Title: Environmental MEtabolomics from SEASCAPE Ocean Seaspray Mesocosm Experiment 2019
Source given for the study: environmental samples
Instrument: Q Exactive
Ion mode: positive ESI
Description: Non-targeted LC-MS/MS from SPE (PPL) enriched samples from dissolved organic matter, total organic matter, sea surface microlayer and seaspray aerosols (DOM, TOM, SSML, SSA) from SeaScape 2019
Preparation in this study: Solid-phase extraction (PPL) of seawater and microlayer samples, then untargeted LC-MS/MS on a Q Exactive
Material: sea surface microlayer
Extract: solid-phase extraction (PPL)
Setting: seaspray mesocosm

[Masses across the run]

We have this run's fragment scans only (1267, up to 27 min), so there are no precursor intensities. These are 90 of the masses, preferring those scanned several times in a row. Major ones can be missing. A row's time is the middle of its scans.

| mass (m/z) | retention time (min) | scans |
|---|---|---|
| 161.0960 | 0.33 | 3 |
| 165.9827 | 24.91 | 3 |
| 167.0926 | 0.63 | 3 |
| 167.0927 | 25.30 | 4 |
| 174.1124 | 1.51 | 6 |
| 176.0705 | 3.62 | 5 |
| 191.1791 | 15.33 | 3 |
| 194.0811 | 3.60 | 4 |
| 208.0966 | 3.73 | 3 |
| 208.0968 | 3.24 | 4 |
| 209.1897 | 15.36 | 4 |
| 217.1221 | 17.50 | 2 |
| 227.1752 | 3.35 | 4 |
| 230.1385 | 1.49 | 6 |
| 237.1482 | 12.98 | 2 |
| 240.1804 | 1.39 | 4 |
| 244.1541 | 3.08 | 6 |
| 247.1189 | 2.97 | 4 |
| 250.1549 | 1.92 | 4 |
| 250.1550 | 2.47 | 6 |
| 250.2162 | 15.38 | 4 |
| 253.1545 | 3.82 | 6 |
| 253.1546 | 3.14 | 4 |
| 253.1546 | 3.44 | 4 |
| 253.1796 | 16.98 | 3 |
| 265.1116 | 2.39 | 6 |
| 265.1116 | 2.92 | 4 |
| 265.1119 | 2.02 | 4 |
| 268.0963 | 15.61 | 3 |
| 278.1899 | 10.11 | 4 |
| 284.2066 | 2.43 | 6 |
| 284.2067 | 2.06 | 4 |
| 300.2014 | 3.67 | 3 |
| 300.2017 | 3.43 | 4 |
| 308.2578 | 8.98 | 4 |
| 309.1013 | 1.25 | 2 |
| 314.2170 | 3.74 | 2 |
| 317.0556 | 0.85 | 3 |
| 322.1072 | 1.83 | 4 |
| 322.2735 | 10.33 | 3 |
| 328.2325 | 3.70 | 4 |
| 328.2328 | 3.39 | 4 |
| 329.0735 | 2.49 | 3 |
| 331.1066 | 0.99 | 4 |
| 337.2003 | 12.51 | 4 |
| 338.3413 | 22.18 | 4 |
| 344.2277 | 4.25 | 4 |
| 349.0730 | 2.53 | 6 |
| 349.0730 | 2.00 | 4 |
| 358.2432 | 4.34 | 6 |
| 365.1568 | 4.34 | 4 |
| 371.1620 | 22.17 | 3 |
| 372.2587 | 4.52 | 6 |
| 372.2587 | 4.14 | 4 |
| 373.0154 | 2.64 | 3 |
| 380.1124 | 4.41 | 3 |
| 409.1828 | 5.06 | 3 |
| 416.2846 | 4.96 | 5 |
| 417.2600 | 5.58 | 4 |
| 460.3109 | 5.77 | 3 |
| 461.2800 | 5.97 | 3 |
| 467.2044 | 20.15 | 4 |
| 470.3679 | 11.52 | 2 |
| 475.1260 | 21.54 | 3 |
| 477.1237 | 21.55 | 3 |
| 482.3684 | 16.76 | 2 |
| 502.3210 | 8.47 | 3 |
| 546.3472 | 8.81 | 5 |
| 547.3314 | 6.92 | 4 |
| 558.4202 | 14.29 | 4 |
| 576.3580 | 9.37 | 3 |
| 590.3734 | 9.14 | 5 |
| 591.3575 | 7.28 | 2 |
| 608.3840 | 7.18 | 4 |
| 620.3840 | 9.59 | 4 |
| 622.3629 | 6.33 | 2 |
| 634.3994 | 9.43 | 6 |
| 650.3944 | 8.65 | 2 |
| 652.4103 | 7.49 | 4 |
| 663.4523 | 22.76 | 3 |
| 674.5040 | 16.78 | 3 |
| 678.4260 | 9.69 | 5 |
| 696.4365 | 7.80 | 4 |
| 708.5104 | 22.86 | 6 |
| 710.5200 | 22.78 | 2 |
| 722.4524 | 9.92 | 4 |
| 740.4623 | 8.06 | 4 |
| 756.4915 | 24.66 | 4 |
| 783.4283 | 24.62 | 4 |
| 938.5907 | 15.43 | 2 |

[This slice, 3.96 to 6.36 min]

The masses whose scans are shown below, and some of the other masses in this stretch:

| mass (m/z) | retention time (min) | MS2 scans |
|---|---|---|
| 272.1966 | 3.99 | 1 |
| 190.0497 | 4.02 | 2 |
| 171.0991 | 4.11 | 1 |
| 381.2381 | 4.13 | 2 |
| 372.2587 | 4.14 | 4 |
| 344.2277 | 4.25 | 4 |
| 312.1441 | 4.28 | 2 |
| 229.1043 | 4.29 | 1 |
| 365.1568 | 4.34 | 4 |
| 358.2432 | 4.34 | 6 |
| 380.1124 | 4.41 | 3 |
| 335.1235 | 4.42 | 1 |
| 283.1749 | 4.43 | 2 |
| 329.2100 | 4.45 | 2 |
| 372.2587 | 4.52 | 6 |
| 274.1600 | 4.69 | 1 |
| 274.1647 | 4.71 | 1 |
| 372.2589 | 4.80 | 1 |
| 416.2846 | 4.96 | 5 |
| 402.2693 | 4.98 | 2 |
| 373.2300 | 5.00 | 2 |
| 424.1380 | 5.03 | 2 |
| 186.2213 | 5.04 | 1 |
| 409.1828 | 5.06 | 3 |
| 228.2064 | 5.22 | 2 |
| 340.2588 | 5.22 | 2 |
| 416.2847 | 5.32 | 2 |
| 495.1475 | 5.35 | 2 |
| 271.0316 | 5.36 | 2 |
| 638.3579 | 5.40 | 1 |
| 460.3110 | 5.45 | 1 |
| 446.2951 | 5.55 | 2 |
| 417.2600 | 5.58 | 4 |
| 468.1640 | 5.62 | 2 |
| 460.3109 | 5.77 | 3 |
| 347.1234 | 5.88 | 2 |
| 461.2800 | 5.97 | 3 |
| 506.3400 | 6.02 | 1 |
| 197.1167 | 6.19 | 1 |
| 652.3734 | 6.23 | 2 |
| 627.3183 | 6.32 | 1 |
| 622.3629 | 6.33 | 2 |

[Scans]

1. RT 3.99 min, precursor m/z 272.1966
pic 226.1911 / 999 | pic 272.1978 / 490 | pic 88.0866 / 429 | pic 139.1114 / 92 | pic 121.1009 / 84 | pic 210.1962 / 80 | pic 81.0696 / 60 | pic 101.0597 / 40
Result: Tentative composition C13H26N3O3+.
Peak formulas, by exact mass:
- 81.0696: C6H9+
- 88.0866: C3H10N3+
- 101.0597: C5H9O2+
- 121.1009: C9H13+
- 139.1114: C9H15O+
- 210.1962: C12H24N3+
- 226.1911: C12H24N3O+
- 272.1978: C13H26N3O3+ (precursor)

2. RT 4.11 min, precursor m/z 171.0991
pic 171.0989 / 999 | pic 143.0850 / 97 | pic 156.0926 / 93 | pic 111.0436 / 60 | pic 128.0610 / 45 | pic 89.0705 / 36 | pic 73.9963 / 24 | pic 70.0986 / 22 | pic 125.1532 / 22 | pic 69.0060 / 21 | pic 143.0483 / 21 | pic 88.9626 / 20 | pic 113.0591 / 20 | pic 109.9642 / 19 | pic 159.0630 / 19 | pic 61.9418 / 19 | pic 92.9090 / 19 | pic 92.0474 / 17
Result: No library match. Formula: undetermined. Small ions: 113.0591 C6H9O2+, 111.0436 C6H7O2+.

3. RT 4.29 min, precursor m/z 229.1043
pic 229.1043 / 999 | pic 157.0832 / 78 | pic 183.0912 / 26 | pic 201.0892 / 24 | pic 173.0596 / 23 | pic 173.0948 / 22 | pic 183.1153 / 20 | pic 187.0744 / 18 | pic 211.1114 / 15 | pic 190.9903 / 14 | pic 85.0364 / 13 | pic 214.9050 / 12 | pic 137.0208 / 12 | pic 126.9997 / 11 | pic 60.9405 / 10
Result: Tentative composition C9H18NaO5+. The call may need more than this one scan.

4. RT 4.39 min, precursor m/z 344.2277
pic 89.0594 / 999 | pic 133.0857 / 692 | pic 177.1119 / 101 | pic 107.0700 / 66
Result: heptaethylene glycol, OCCOCCOCCOCCOCCOCCOCCO; C14H30O8, [M+NH4]+. No standard was run.
Candidates for C14H30O8 [M+NH4]+, with the chance of each:
- heptaethylene glycol, OCCOCCOCCOCCOCCOCCOCCO: 96%
- none of these: 4%
Peak formulas, by exact mass:
- 89.0594: C4H9O2+ (piece *CCOCCO)
- 107.0700: C4H11O3+ (piece *OCCOCCO)
- 133.0857: C6H13O3+ (piece *CCOCCOCCO)
- 177.1119: C8H17O4+ (piece *CCOCCOCCOCCO)

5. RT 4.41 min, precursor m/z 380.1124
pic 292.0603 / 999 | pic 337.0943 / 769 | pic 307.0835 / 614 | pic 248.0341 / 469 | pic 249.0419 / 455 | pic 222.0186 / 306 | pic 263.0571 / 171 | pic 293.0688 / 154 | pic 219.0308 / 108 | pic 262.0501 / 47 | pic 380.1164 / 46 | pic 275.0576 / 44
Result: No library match. Formula candidates: C21H18NO6+ 0.88. The first would be C21H17NO6 as [M+H]+.

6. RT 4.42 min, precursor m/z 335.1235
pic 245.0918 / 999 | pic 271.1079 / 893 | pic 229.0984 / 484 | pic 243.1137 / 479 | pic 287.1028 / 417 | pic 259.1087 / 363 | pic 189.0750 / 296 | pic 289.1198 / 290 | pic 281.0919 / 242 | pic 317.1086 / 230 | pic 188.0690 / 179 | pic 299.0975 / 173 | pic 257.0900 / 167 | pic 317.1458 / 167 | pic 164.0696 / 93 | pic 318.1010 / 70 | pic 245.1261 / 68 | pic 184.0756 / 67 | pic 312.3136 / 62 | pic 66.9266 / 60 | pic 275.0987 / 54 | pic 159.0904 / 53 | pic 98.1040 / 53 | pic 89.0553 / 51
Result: Likely formula C16H18N2O6 ([M+H]+, ion C16H19N2O6+). A better scan would help confirm this.
Peak formulas, by exact mass:
- 159.0904: C10H11N2+
- 164.0696: C9H10NO2+
- 184.0756: C12H10NO+
- 189.0750: C8H13O5+
- 245.0918: C13H13N2O3+
- 271.1079: C15H15N2O3+
- 281.0919: C16H13N2O3+
- 287.1028: C15H15N2O4+

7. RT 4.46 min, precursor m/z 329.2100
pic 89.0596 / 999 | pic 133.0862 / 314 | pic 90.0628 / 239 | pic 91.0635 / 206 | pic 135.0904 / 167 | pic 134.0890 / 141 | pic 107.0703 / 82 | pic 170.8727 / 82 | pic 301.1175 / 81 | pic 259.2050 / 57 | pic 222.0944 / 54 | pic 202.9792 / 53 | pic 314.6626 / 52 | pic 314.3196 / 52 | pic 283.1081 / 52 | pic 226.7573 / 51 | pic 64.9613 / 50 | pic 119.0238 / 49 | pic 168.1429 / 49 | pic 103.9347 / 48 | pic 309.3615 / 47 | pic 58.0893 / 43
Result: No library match. Formula: undetermined. Small ions: 133.0862 C6H13O3+, 107.0703 C4H11O3+, 89.0596 C4H9O2+. Commonly read as 133.0862 (polyethylene glycol unit), 89.0596 (polyethylene glycol unit), though other structures fit.

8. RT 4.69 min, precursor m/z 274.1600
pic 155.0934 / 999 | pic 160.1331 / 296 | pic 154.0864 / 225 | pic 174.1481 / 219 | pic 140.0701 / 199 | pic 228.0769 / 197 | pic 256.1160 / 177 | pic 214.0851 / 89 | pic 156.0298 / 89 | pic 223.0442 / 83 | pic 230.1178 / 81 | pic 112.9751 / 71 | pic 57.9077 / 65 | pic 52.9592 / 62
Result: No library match. Formula: undetermined. Small ions: 174.1481 C9H20NO2+, 160.1331 C8H18NO2+, 154.0864 C8H12NO2+.

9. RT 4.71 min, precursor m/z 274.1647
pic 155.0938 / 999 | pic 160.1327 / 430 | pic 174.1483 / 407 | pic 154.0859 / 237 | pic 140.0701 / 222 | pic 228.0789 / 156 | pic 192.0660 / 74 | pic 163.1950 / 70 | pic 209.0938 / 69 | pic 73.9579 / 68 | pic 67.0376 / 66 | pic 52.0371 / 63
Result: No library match. Formula candidates: C13H24NO5+ 0.67. The first would be C13H23NO5 as [M+H]+. Assuming C13H24NO5+: fragments: 174.1483 C9H20NO2+, 160.1327 C8H18NO2+, 154.0859 C8H12NO2+, 140.0701 C7H10NO2+.

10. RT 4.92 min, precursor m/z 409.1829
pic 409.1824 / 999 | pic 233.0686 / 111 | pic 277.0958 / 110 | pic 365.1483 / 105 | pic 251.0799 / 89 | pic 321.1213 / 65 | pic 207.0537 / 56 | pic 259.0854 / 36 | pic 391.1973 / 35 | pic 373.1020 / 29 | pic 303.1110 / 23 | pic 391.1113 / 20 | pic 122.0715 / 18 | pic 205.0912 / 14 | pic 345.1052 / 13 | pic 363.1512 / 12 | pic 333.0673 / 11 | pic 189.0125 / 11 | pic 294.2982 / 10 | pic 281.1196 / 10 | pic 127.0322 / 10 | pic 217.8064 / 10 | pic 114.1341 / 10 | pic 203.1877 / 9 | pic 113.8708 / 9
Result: Tentative composition C16H34KO9+. Another ion of the same compound would help confirm this.

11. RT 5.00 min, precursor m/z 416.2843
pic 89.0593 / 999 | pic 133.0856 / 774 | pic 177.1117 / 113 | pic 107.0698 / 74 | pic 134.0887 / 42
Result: Likely formula C18H38O9 ([M+NH4]+, ion C18H42NO9+).
Candidates for C18H38O9 [M+NH4]+, with the chance of each:
- 3,6,9,12,15,18,21,24-octaoxahexacosan-1-ol, CCOCCOCCOCCOCCOCCOCCOCCOCCO: 41%
- none of these: 59%
Peak formulas, by exact mass:
- 89.0593: C4H9O2+
- 107.0698: C4H11O3+
- 133.0856: C6H13O3+
- 177.1117: C8H17O4+

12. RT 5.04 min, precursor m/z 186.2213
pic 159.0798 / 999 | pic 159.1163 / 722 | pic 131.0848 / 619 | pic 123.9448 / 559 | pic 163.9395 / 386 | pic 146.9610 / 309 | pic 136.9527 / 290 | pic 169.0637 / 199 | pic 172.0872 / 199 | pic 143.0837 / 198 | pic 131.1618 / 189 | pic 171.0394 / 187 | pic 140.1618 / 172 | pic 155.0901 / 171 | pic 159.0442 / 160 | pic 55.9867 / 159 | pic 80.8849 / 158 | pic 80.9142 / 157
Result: Tentative composition C12H28N+. Much of the strong signal is not assigned to this ion.

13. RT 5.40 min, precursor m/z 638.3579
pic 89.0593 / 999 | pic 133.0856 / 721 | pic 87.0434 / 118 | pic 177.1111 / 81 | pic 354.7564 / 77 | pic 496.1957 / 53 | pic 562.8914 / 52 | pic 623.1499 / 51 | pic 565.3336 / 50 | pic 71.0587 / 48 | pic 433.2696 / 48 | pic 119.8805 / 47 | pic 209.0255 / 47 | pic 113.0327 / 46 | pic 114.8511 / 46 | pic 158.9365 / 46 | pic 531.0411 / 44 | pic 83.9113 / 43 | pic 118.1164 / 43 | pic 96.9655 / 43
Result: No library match. Formula: undetermined. Small ions: 133.0856 C6H13O3+, 89.0593 C4H9O2+, 87.0434 C4H7O2+. Commonly read as 133.0856 (polyethylene glycol unit), 89.0593 (polyethylene glycol unit), though other structures fit.

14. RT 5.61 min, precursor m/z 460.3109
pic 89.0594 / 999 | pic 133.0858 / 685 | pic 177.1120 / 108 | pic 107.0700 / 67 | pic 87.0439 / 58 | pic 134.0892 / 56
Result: Likely formula C20H42O10 ([M+NH4]+, ion C20H46NO10+).
Candidates for C20H42O10 [M+NH4]+, with the chance of each:
- OCCOCCOCCOCCOCCCCOCCOCCOCCOCCO: 48%
- PEG-10EO, CCOCCOCCOCCOCCOCCOCCOCCOCCOCCO: 8%
- none of these: 44%
Peak formulas, by exact mass:
- 87.0439: C4H7O2+
- 89.0594: C4H9O2+
- 107.0700: C4H11O3+
- 133.0858: C6H13O3+
- 177.1120: C8H17O4+

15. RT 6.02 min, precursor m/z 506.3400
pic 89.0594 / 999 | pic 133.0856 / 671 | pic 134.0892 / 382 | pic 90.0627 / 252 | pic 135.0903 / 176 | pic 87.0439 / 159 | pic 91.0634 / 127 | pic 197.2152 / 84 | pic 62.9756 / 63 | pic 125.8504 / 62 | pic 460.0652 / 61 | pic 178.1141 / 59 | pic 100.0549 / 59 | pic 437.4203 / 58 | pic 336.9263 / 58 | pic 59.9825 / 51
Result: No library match. Formula: undetermined. Small ions: 133.0856 C6H13O3+, 89.0594 C4H9O2+, 87.0439 C4H7O2+. Commonly read as 133.0856 (polyethylene glycol unit), 89.0594 (polyethylene glycol unit), though other structures fit.

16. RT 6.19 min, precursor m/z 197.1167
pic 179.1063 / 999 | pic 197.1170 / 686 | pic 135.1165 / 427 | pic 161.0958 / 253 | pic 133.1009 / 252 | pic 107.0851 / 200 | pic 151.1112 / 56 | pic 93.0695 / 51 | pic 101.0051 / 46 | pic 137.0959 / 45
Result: Putatively Loliolide (C11H16O3, [M+H]+): C12=CC(=O)OC1(C)CC(O)CC2(C)C.
Peak formulas, by exact mass:
- 93.0695: C7H9+
- 107.0851: C8H11+
- 133.1009: C10H13+
- 135.1165: C10H15+
- 137.0959: C9H13O+
- 151.1112: C10H15O+
- 161.0958: C11H13O+
- 179.1063: C11H15O2+
- 197.1170: C11H17O3+ (precursor)

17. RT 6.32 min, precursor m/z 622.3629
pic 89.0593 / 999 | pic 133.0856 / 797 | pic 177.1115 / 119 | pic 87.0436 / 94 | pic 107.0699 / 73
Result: Likely formula C26H52O15 ([M+NH4]+, ion C26H56NO15+).
Candidates for C26H52O15 [M+NH4]+, with the chance of each:
- CC1OC(OCCOCCOCCOCCOCCOCCOCCOCCOCCOCCO)C(O)C(O)C1O (in silico): 10%
- OCCOCCOCCOCCOCCOCCOCCOCCOCCOCCOC1CC(O)C(O)C(CO)O1 (in silico): 3%
- none of these: 87%
Peak formulas, by exact mass:
- 87.0436: C4H7O2+
- 89.0593: C4H9O2+
- 107.0699: C4H11O3+
- 133.0856: C6H13O3+
- 177.1115: C8H17O4+

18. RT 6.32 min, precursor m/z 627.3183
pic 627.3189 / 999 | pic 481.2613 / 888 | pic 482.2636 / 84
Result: Appears at about the same time as scan 17, and the two masses fit one molecule, C26H52O15, as [M+NH4]+ there and [M+Na]+ here. So this ion is probably C26H52NaO15+.
Peak formulas, by exact mass:
- 481.2613: C20H42NaO11+
- 627.3189: C26H52NaO15+ (precursor)

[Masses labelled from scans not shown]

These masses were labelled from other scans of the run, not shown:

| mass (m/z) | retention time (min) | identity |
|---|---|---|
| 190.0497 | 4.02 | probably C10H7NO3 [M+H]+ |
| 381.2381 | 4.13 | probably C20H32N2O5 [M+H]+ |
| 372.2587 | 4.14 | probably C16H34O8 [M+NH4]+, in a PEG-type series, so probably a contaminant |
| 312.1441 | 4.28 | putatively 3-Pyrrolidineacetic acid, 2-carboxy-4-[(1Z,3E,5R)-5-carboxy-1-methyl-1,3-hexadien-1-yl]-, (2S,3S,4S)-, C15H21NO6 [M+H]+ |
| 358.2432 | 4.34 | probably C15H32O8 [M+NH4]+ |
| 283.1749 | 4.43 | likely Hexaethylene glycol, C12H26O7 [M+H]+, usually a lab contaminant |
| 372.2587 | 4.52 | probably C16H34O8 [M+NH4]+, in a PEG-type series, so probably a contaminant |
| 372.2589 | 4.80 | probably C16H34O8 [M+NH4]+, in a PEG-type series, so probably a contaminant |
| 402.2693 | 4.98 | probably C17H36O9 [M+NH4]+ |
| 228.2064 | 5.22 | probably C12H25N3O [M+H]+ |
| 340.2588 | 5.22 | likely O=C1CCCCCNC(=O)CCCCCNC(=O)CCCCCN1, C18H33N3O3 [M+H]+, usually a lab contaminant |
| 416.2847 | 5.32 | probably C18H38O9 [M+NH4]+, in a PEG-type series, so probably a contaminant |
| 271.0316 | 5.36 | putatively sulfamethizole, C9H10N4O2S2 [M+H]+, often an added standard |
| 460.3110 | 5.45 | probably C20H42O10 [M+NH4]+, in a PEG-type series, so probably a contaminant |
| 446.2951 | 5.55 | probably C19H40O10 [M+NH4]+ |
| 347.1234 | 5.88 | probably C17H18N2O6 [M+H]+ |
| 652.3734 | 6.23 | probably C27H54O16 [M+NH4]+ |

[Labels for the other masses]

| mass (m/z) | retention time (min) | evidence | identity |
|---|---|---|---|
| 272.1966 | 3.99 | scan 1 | tentatively C13H26N3O3+ |
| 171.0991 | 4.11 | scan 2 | no label |
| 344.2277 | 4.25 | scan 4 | heptaethylene glycol, C14H30O8 [M+NH4]+, usually a lab contaminant |
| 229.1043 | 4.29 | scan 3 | tentatively C9H18NaO5+ |
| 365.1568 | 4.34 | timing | probably [M+K]+ of the molecule that gives 344.2277 (heptaethylene glycol), usually a lab contaminant |
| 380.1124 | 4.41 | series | likely a PEG-type polymer or detergent, in a series with steps of C2H4O |
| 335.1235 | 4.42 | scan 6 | probably C16H18N2O6 [M+H]+ |
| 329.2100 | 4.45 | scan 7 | no label |
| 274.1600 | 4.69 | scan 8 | no label |
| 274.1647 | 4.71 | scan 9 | no label |
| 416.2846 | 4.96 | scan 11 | probably C18H38O9 [M+NH4]+, in a PEG-type series, so probably a contaminant |
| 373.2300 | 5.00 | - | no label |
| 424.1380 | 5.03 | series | likely a PEG-type polymer or detergent, in a series with steps of C2H4O |
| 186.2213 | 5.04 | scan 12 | tentatively C12H28N+ (the spectrum may be mixed) |
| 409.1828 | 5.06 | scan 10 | tentatively C16H34KO9+ |
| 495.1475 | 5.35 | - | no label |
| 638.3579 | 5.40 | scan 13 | no label |
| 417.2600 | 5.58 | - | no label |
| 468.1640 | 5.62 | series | likely a PEG-type polymer or detergent, in a series with steps of C2H4O |
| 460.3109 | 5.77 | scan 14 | probably C20H42O10 [M+NH4]+, in a PEG-type series, so probably a contaminant |
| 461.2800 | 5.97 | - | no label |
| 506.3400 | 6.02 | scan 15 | no label |
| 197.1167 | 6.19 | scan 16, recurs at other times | putatively Loliolide, C11H16O3 [M+H]+ (perhaps background, or a peak's tail) |
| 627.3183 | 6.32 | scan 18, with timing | probably [M+Na]+ of the molecule that gives 622.3629 (C26H52O15) |
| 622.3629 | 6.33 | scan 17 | probably C26H52O15 [M+NH4]+ |

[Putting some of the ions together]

- At 4.25 min, 2 masses probably come from one molecule, heptaethylene glycol (C14H30O8), usually a lab contaminant: 344.2277 [M+NH4]+ and 365.1568 [M+K]+.
- At 6.33 min, 2 masses probably come from one molecule, C26H52O15: 622.3629 [M+NH4]+ and 627.3183 [M+Na]+.